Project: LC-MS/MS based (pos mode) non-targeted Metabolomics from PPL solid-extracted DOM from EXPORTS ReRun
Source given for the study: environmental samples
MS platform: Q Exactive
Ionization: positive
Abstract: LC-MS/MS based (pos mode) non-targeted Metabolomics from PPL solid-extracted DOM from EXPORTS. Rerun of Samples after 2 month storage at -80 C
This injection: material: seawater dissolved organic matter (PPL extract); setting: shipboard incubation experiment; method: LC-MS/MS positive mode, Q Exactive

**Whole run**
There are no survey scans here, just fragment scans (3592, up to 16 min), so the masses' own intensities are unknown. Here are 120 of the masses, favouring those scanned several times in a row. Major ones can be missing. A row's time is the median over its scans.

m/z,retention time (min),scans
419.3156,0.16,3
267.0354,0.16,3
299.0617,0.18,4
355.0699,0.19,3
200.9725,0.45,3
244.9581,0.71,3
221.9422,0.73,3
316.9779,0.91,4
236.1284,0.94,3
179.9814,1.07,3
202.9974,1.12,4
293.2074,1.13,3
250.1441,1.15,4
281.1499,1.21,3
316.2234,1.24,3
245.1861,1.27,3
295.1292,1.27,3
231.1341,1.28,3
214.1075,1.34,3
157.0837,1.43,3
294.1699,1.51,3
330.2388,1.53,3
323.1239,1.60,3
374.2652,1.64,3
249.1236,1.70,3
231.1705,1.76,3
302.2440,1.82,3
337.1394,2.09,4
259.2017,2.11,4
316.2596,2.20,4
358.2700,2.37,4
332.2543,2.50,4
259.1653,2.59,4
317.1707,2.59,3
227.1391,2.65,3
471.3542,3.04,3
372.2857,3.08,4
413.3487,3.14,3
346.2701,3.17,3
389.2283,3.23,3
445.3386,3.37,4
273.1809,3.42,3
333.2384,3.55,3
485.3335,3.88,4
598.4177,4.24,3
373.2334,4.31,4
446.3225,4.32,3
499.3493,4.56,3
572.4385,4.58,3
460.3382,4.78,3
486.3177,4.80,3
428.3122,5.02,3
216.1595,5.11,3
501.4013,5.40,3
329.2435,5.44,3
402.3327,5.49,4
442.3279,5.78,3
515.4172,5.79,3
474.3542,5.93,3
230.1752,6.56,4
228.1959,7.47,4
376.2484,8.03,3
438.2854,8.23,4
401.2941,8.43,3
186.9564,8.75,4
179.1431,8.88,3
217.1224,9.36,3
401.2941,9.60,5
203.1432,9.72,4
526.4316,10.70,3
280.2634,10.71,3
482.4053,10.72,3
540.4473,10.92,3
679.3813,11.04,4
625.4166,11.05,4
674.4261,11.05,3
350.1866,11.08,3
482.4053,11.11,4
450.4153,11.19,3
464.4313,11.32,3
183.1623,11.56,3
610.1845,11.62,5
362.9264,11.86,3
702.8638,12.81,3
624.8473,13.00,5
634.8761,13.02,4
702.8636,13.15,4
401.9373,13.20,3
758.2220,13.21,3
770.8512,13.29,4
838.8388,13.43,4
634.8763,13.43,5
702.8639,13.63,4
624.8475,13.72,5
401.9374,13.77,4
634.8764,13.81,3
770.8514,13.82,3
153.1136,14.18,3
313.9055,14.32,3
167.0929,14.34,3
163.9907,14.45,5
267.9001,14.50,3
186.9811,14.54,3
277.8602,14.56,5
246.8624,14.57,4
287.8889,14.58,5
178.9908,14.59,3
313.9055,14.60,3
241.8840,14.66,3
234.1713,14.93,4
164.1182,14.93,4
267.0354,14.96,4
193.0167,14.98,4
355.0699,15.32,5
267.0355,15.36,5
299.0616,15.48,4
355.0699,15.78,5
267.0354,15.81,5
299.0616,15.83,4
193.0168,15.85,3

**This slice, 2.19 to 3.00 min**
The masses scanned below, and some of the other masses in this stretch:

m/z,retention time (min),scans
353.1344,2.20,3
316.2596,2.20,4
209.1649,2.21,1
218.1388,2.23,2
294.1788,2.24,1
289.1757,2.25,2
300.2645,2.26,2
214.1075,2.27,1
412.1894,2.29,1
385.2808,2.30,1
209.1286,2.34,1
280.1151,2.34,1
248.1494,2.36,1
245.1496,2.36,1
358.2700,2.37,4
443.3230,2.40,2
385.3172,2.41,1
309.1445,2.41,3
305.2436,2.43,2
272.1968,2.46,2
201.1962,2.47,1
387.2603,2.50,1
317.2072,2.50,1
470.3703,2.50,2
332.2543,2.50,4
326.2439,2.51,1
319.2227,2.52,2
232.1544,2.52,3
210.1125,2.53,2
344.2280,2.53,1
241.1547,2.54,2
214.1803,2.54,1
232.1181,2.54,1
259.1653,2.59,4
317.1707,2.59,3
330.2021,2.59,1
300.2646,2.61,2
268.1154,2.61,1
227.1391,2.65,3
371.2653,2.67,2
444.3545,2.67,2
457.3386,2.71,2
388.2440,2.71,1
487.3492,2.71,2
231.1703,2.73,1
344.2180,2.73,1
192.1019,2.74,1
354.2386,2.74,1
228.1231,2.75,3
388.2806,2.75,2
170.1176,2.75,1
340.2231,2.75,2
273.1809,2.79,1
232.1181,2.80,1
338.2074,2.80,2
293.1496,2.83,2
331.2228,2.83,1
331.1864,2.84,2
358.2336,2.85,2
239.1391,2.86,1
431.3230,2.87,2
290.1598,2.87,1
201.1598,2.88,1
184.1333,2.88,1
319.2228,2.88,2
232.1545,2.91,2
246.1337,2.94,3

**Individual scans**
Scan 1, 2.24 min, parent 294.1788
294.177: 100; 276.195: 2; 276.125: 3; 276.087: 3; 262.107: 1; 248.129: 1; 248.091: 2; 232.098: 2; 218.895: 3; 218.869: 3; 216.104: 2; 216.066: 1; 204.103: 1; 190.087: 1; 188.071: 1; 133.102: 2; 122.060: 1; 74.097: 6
Small ions: 74.097 C4H12N+. Formula: undetermined. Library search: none.

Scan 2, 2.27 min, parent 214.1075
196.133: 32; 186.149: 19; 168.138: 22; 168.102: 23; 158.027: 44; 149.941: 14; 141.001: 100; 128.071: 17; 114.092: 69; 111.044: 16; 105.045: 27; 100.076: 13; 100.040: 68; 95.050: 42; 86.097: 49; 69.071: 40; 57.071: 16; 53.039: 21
Composition C10H16NO4+; not identified further.
Peak formulas, by exact mass: 168.102: C9H14NO2+; 128.071: C6H10NO2+; 114.092: C6H12NO+; 111.044: C6H7O2+; 100.076: C5H10NO+; 100.040: C4H6NO2+; 95.050: C6H7O+; 86.097: C5H12N+; 69.071: C5H9+; 57.071: C4H9+; 53.039: C4H5+

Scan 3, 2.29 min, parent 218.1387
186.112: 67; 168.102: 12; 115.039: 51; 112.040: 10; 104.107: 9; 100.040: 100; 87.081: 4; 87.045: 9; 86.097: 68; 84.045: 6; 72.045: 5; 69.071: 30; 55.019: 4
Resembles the [M+H]+ spectrum of 2-(3-carboxypropanoylamino)-3-methylpentanoic acid (CCC(C)C(NC(=O)CCC(=O)O)C(=O)O, m/z 232.1179); the precursor differs by +H2 -O. Ion C10H20NO4+, neutral C10H19NO4. The link is tentative.
Peak formulas, by exact mass: 186.112: C9H16NO3+; 168.102: C9H14NO2+; 100.040: C4H6NO2+; 87.045: C4H7O2+; 86.097: C5H12N+; 84.045: C4H6NO+; 72.045: C3H6NO+; 69.071: C5H9+; 55.019: C3H3O+

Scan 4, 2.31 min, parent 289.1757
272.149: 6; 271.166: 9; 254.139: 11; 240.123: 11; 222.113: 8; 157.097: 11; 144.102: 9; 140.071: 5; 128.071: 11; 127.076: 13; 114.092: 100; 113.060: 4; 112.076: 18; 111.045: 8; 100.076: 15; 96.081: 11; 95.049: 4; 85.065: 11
Composition C13H25N2O5+; not identified further.
Peak formulas, by exact mass: 271.166: C13H23N2O4+; 254.139: C13H20NO4+; 240.123: C12H18NO4+; 222.113: C12H16NO3+; 157.097: C7H13N2O2+; 144.102: C7H14NO2+; 140.071: C7H10NO2+; 128.071: C6H10NO2+; 127.076: C7H11O2+; 114.092: C6H12NO+; 112.076: C6H10NO+; 111.045: C6H7O2+; 100.076: C5H10NO+; 96.081: C6H10N+; 95.049: C6H7O+; 85.065: C5H9O+

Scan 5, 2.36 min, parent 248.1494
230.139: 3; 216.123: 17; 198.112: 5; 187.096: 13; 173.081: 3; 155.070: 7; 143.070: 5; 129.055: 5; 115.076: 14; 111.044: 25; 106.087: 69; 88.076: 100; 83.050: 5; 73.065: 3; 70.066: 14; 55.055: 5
Composition C11H22NO5+; not identified further.
Peak formulas, by exact mass: 216.123: C10H18NO4+; 198.112: C10H16NO3+; 187.096: C9H15O4+; 155.070: C8H11O3+; 143.070: C7H11O3+; 129.055: C6H9O3+; 115.076: C6H11O2+; 111.044: C6H7O2+; 106.087: C4H12NO2+; 88.076: C4H10NO+; 83.050: C5H7O+; 70.066: C4H8N+; 55.055: C4H7+

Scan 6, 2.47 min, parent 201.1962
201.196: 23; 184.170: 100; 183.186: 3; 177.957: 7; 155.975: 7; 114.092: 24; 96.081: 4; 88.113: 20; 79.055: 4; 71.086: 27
Ion C11H25N2O+, likely [M+H]+ of C11H24N2O; structure open.
Candidates for C11H24N2O [M+H]+, with the chance of each: 6-amino-N-(2-methylbutyl)hexanamide, CCC(C)CNC(=O)CCCCCN 0.23; 6-amino-N-(3-methylbutyl)hexanamide, CC(C)CCNC(=O)CCCCCN 0.08; not listed 0.69
Peak formulas, by exact mass: 201.196: C11H25N2O+ (precursor); 184.170: C11H22NO+; 114.092: C6H12NO+; 88.113: C5H14N+; 71.086: C5H11+

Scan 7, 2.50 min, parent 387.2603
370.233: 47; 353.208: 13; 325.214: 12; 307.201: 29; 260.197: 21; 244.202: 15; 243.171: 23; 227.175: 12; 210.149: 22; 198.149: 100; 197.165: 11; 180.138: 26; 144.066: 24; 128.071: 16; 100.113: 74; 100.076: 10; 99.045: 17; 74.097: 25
Ion C18H35N4O5+, likely [M+H]+ of C18H34N4O5; structure open.
Peak formulas, by exact mass: 370.233: C18H32N3O5+; 325.214: C17H29N2O4+; 307.201: C17H27N2O3+; 260.197: C12H26N3O3+; 243.171: C12H23N2O3+; 227.175: C12H23N2O2+; 210.149: C12H20NO2+; 198.149: C11H20NO2+; 197.165: C11H21N2O+; 180.138: C11H18NO+; 144.066: C6H10NO3+; 128.071: C6H10NO2+; 100.113: C6H14N+; 100.076: C5H10NO+; 99.045: C5H7O2+; 74.097: C4H12N+

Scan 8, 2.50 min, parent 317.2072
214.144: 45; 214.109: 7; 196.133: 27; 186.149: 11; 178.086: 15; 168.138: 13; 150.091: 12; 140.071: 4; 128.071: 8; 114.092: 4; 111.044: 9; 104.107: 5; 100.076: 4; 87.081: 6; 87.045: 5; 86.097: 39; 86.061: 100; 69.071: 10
Ion C15H29N2O5+, likely [M+H]+ of C15H28N2O5; structure open.
Peak formulas, by exact mass: 214.144: C11H20NO3+; 196.133: C11H18NO2+; 186.149: C10H20NO2+; 168.138: C10H18NO+; 150.091: C9H12NO+; 140.071: C7H10NO2+; 128.071: C6H10NO2+; 114.092: C6H12NO+; 111.044: C6H7O2+; 104.107: C5H14NO+; 100.076: C5H10NO+; 87.081: C5H11O+; 87.045: C4H7O2+; 86.097: C5H12N+; 86.061: C4H8NO+; 69.071: C5H9+

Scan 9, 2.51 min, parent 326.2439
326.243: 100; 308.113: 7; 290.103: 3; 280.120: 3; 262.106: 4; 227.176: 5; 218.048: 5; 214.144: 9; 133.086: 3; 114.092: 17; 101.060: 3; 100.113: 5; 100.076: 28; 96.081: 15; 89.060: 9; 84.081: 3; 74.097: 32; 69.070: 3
Composition C17H32N3O3+; not identified further.
Peak formulas, by exact mass: 326.243: C17H32N3O3+ (precursor); 227.176: C12H23N2O2+; 214.144: C11H20NO3+; 114.092: C6H12NO+; 101.060: C5H9O2+; 100.113: C6H14N+; 100.076: C5H10NO+; 96.081: C6H10N+; 84.081: C5H10N+; 74.097: C4H12N+; 69.070: C5H9+

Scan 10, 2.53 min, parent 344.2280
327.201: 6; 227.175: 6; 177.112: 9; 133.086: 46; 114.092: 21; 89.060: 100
Composition C14H34NO8+; not identified further.
Peak formulas, by exact mass: 177.112: C8H17O4+; 133.086: C6H13O3+; 89.060: C4H9O2+

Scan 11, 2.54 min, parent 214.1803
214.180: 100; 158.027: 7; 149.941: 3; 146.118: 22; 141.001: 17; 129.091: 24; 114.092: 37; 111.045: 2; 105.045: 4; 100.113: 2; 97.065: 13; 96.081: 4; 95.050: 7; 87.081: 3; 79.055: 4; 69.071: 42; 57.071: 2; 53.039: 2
Ion C12H24NO2+, likely [M+H]+ of C12H23NO2; structure open.
Peak formulas, by exact mass: 214.180: C12H24NO2+ (precursor); 146.118: C7H16NO2+; 129.091: C7H13O2+; 114.092: C6H12NO+; 111.045: C6H7O2+; 100.113: C6H14N+; 97.065: C6H9O+; 96.081: C6H10N+; 95.050: C6H7O+; 87.081: C5H11O+; 79.055: C6H7+; 69.071: C5H9+; 57.071: C4H9+; 53.039: C4H5+

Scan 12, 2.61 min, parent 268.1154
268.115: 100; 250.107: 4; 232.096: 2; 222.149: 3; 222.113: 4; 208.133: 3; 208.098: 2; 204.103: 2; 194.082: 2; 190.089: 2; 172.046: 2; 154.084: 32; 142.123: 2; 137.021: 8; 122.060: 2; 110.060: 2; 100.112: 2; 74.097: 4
Ion C11H19NNaO5+, likely [M+Na]+ of C11H19NO5; structure open.
Peak formulas, by exact mass: 268.115: C11H19NNaO5+ (precursor); 208.098: C11H14NO3+; 194.082: C10H12NO3+; 154.084: C6H13NNaO2+; 142.123: C8H16NO+; 137.021: C5H6NaO3+; 122.060: C7H8NO+; 110.060: C6H8NO+; 100.112: C6H14N+; 74.097: C4H12N+

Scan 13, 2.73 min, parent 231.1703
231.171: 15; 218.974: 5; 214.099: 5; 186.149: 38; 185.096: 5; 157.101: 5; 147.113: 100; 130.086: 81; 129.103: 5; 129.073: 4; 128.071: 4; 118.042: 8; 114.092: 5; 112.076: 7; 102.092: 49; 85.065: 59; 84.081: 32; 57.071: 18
Ion C11H23N2O3+, likely [M+H]+ of C11H22N2O3; structure open.
Peak formulas, by exact mass: 231.171: C11H23N2O3+ (precursor); 186.149: C10H20NO2+; 147.113: C6H15N2O2+; 130.086: C6H12NO2+; 129.103: C6H13N2O+; 114.092: C6H12NO+; 112.076: C6H10NO+; 102.092: C5H12NO+; 85.065: C5H9O+; 84.081: C5H10N+; 57.071: C4H9+

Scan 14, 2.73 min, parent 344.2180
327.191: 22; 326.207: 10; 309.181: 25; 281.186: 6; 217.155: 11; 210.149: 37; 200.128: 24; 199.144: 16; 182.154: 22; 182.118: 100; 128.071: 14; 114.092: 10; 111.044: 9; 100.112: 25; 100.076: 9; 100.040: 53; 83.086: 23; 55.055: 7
Composition C16H30N3O5+; not identified further.
Peak formulas, by exact mass: 309.181: C16H25N2O4+; 281.186: C15H25N2O3+; 217.155: C10H21N2O3+; 210.149: C12H20NO2+; 200.128: C10H18NO3+; 199.144: C10H19N2O2+; 182.154: C11H20NO+; 182.118: C10H16NO2+; 128.071: C6H10NO2+; 114.092: C6H12NO+; 111.044: C6H7O2+; 100.112: C6H14N+; 100.076: C5H10NO+; 100.040: C4H6NO2+; 83.086: C6H11+; 55.055: C4H7+

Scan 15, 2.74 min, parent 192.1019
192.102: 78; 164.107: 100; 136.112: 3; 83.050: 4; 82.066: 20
Composition C11H14NO2+; not identified further.
Peak formulas, by exact mass: 192.102: C11H14NO2+ (precursor); 164.107: C10H14NO+; 83.050: C5H7O+; 82.066: C5H8N+

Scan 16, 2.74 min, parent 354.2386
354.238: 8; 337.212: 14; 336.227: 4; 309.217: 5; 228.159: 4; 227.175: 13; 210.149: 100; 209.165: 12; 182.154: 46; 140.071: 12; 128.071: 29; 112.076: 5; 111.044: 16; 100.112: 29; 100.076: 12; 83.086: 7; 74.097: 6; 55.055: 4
Composition C18H32N3O4+; not identified further.
Peak formulas, by exact mass: 354.238: C18H32N3O4+ (precursor); 337.212: C18H29N2O4+; 309.217: C17H29N2O3+; 228.159: C12H22NO3+; 227.175: C12H23N2O2+; 210.149: C12H20NO2+; 209.165: C12H21N2O+; 182.154: C11H20NO+; 140.071: C7H10NO2+; 128.071: C6H10NO2+; 112.076: C6H10NO+; 111.044: C6H7O2+; 100.112: C6H14N+; 100.076: C5H10NO+; 83.086: C6H11+; 74.097: C4H12N+; 55.055: C4H7+

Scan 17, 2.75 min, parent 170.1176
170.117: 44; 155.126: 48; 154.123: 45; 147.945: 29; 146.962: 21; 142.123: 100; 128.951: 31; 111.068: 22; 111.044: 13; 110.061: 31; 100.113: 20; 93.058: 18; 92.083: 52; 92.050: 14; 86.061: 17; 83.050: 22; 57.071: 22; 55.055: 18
Composition C9H16NO2+; not identified further.
Peak formulas, by exact mass: 170.117: C9H16NO2+ (precursor); 142.123: C8H16NO+; 111.044: C6H7O2+; 110.061: C6H8NO+; 100.113: C6H14N+; 93.058: C6H7N+•; 92.050: C6H6N+; 86.061: C4H8NO+; 83.050: C5H7O+; 57.071: C4H9+; 55.055: C4H7+

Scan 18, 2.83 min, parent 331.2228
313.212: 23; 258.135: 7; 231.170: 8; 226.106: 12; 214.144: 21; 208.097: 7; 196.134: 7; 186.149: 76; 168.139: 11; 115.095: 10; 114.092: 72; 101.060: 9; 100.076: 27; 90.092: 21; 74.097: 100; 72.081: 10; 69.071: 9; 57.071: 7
Ion C16H31N2O5+, likely [M+H]+ of C16H30N2O5; structure open.
Peak formulas, by exact mass: 313.212: C16H29N2O4+; 258.135: C12H20NO5+; 231.170: C11H23N2O3+; 214.144: C11H20NO3+; 196.134: C11H18NO2+; 186.149: C10H20NO2+; 168.139: C10H18NO+; 114.092: C6H12NO+; 101.060: C5H9O2+; 100.076: C5H10NO+; 90.092: C4H12NO+; 74.097: C4H12N+; 72.081: C4H10N+; 69.071: C5H9+; 57.071: C4H9+

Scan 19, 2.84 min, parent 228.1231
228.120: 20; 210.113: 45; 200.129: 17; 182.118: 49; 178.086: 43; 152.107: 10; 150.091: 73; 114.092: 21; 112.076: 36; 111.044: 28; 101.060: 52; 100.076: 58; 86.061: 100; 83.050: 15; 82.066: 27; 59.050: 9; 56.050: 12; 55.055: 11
Composition C11H18NO4+; not identified further.
Peak formulas, by exact mass: 210.113: C11H16NO3+; 200.129: C10H18NO3+; 182.118: C10H16NO2+; 178.086: C10H12NO2+; 152.107: C9H14NO+; 150.091: C9H12NO+; 114.092: C6H12NO+; 112.076: C6H10NO+; 111.044: C6H7O2+; 101.060: C5H9O2+; 100.076: C5H10NO+; 86.061: C4H8NO+; 83.050: C5H7O+; 82.066: C5H8N+; 59.050: C3H7O+; 56.050: C3H6N+; 55.055: C4H7+

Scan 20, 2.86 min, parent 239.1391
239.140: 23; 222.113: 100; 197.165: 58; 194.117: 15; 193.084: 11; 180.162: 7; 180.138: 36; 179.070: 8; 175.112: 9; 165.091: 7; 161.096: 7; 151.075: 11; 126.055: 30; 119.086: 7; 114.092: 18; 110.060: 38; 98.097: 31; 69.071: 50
Ion formula probably C12H19N2O3+.
Peak formulas, by exact mass: 239.140: C12H19N2O3+ (precursor); 222.113: C12H16NO3+; 194.117: C11H16NO2+; 180.138: C11H18NO+; 179.070: C10H11O3+; 165.091: C10H13O2+; 161.096: C11H13O+; 151.075: C9H11O2+; 126.055: C6H8NO2+; 119.086: C9H11+; 114.092: C6H12NO+; 110.060: C6H8NO+; 98.097: C6H12N+; 69.071: C5H9+

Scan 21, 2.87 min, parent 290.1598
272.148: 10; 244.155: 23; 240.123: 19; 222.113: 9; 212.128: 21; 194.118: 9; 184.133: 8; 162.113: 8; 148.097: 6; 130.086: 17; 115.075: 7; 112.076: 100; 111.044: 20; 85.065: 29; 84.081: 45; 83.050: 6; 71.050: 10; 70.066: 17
Ion C13H24NO6+, likely [M+H]+ of C13H23NO6; structure open.
Peak formulas, by exact mass: 244.155: C12H22NO4+; 240.123: C12H18NO4+; 222.113: C12H16NO3+; 212.128: C11H18NO3+; 194.118: C11H16NO2+; 184.133: C10H18NO2+; 162.113: C7H16NO3+; 148.097: C6H14NO3+; 130.086: C6H12NO2+; 115.075: C6H11O2+; 112.076: C6H10NO+; 111.044: C6H7O2+; 85.065: C5H9O+; 84.081: C5H10N+; 83.050: C5H7O+; 71.050: C4H7O+; 70.066: C4H8N+

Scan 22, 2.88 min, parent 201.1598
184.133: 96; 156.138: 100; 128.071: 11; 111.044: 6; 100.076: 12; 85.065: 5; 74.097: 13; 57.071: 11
Composition C10H21N2O2+; not identified further. Likely class: Fatty Acyls.
Peak formulas, by exact mass: 184.133: C10H18NO2+; 156.138: C9H18NO+; 128.071: C6H10NO2+; 100.076: C5H10NO+; 85.065: C5H9O+; 74.097: C4H12N+; 57.071: C4H9+

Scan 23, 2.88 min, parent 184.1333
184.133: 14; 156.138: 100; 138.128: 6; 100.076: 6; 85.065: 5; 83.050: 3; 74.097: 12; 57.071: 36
Composition C10H18NO2+; not identified further.
Peak formulas, by exact mass: 184.133: C10H18NO2+ (precursor); 156.138: C9H18NO+; 138.128: C9H16N+; 100.076: C5H10NO+; 85.065: C5H9O+; 74.097: C4H12N+; 57.071: C4H9+

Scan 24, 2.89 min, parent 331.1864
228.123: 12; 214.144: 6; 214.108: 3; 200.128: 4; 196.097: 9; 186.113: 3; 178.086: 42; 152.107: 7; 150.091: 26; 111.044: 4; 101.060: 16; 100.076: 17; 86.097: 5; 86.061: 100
Ion C15H27N2O6+, likely [M+H]+ of C15H26N2O6; structure open. Likely class: Carboxylic acids and derivatives.
Candidates for C15H26N2O6 [M+H]+, with the chance of each: O=C(O)CCCNC(=O)CCCCCC(=O)NCCCC(=O)O 0.10; not listed 0.90
Peak formulas, by exact mass: 228.123: C11H18NO4+; 214.144: C11H20NO3+; 196.097: C10H14NO3+; 178.086: C10H12NO2+; 152.107: C9H14NO+; 150.091: C9H12NO+; 101.060: C5H9O2+; 100.076: C5H10NO+; 86.097: C5H12N+; 86.061: C4H8NO+

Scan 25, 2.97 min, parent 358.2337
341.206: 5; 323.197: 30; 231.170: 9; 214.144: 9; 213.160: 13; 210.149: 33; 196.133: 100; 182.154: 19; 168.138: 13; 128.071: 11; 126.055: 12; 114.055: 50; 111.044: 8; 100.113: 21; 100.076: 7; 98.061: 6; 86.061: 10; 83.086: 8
Composition C17H32N3O5+; not identified further.
Peak formulas, by exact mass: 323.197: C17H27N2O4+; 231.170: C11H23N2O3+; 214.144: C11H20NO3+; 213.160: C11H21N2O2+; 210.149: C12H20NO2+; 196.133: C11H18NO2+; 182.154: C11H20NO+; 168.138: C10H18NO+; 128.071: C6H10NO2+; 126.055: C6H8NO2+; 114.055: C5H8NO2+; 111.044: C6H7O2+; 100.113: C6H14N+; 100.076: C5H10NO+; 98.061: C5H8NO+; 86.061: C4H8NO+; 83.086: C6H11+

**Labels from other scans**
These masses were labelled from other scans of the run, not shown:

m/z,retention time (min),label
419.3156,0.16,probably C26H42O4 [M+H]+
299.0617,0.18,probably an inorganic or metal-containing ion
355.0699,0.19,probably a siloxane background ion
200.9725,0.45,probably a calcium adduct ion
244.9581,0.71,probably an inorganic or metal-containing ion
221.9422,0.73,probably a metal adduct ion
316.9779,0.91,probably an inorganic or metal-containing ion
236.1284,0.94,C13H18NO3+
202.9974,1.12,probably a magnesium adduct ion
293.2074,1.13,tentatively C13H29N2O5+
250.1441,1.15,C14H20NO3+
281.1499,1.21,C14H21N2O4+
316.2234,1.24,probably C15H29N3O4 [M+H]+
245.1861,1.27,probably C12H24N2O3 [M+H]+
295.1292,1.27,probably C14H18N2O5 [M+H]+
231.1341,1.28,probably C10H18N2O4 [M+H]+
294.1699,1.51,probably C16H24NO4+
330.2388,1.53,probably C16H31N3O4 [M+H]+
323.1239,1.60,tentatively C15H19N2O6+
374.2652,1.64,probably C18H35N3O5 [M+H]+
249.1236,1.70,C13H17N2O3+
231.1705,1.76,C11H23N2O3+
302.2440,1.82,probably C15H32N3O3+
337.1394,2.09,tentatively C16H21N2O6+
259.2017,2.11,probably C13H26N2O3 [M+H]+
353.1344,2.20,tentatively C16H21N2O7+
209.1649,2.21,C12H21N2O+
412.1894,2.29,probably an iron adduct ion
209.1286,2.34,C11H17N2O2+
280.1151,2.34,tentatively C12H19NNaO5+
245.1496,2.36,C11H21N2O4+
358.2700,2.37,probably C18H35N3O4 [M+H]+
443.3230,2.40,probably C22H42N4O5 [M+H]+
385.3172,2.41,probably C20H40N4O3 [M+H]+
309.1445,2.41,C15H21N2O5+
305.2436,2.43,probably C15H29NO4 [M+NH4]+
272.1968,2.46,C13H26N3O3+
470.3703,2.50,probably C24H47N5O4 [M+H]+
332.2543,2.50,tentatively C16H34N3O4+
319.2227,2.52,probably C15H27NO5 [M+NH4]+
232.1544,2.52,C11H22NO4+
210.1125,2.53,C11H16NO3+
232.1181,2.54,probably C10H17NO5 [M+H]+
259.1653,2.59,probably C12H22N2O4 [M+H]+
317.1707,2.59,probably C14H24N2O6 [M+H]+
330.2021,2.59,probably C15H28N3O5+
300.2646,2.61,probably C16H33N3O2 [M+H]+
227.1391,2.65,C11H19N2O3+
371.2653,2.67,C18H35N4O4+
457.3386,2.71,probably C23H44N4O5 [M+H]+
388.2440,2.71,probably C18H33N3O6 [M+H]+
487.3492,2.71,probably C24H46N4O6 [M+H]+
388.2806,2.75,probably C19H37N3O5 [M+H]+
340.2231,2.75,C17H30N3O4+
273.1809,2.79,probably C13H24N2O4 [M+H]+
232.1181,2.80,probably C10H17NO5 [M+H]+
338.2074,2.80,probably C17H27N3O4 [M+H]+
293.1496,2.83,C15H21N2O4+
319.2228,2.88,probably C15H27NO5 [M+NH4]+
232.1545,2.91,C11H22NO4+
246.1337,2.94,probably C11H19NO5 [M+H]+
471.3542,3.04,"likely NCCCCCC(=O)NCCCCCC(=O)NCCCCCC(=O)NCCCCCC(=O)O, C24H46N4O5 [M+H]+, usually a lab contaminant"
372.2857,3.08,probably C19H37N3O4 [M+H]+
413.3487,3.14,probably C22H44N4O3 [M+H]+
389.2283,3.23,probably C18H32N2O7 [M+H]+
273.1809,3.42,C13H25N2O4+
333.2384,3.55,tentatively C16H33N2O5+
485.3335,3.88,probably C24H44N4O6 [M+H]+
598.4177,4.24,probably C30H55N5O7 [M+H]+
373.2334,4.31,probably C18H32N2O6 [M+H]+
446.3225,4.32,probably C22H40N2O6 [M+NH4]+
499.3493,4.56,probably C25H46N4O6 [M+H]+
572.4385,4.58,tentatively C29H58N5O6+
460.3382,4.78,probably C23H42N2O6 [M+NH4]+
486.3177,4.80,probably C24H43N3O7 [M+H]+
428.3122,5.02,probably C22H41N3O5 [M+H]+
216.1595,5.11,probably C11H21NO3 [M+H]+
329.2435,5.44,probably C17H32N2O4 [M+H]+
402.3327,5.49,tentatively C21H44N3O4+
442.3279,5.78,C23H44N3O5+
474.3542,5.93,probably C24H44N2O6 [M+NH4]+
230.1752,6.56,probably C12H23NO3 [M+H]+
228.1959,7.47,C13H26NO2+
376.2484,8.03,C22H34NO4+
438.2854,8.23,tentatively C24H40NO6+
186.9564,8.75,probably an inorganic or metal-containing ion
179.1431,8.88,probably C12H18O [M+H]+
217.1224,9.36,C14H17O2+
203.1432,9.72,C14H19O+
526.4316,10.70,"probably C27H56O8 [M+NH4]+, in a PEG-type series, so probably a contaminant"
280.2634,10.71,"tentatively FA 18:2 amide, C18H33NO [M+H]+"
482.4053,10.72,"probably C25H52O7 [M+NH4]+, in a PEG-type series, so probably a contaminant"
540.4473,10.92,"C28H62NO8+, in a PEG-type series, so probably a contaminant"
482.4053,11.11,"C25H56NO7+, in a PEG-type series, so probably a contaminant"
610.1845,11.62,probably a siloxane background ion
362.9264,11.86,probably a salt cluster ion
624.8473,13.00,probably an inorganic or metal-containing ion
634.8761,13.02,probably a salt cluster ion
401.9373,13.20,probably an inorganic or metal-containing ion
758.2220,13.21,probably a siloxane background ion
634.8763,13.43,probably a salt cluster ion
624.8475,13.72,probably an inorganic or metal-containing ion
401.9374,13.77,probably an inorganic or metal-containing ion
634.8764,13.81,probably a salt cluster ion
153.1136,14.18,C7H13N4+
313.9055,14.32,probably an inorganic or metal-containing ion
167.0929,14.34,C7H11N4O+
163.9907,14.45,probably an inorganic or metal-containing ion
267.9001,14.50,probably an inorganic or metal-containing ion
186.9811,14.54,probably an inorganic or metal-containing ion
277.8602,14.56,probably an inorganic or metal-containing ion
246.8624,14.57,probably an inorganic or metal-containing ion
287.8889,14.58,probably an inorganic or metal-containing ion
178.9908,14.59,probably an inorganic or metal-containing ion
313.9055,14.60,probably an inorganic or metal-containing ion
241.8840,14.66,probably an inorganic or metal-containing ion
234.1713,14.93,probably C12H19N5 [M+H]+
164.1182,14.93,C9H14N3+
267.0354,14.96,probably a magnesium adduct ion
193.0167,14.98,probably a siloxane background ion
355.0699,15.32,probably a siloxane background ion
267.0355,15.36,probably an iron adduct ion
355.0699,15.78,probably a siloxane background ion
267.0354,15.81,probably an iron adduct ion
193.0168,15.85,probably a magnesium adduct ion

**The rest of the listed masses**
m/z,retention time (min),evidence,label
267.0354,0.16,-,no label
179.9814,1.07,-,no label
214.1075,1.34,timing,probably [M+H-NH3]+ of the molecule that gives 231.1341 (C10H18N2O4)
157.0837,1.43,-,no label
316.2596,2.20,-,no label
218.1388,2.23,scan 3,probably C10H19NO4 [M+H]+
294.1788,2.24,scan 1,no label
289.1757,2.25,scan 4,C13H25N2O5+
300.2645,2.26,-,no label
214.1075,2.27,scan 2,C10H16NO4+
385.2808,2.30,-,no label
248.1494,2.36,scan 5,C11H22NO5+
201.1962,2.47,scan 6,probably C11H24N2O [M+H]+
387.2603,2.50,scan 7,probably C18H34N4O5 [M+H]+
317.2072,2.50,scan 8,probably C15H28N2O5 [M+H]+
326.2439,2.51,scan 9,C17H32N3O3+
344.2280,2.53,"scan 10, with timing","C14H34NO8+, though it may just be [M+2Na-H]+ of the molecule that gives 300.2646 (C16H33N3O2)"
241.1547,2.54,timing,probably [M+H-H2O]+ of the molecule that gives 259.1653 (C12H22N2O4)
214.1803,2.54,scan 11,probably C12H23NO2 [M+H]+
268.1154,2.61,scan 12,probably C11H19NO5 [M+Na]+
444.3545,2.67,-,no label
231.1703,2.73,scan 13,probably C11H22N2O3 [M+H]+
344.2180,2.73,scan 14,C16H30N3O5+
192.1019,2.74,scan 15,C11H14NO2+
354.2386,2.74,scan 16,C18H32N3O4+
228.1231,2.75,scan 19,C11H18NO4+
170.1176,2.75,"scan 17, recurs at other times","C9H16NO2+ (perhaps background, or a peak's tail)"
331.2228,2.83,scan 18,probably C16H30N2O5 [M+H]+
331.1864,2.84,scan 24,probably C15H26N2O6 [M+H]+
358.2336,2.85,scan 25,C17H32N3O5+
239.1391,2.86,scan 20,tentatively C12H19N2O3+
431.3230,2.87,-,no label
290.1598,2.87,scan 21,probably C13H23NO6 [M+H]+
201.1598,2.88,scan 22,C10H21N2O2+
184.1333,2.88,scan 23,C10H18NO2+
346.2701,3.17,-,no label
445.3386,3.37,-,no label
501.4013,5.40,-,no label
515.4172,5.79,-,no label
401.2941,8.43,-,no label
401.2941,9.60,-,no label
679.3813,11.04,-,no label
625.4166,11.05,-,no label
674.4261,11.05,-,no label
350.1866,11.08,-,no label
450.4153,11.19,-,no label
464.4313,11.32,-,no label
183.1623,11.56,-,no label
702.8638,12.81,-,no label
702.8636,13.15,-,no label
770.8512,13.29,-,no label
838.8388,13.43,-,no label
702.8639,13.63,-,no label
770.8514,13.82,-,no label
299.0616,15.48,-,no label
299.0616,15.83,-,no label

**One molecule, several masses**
- At 1.28 min, 2 masses probably come from one molecule, C10H18N2O4: 231.1341 [M+H]+ and 214.1075 [M+H-NH3]+.
- At 2.59 min, 2 masses probably come from one molecule, C12H22N2O4: 259.1653 [M+H]+ and 241.1547 [M+H-H2O]+.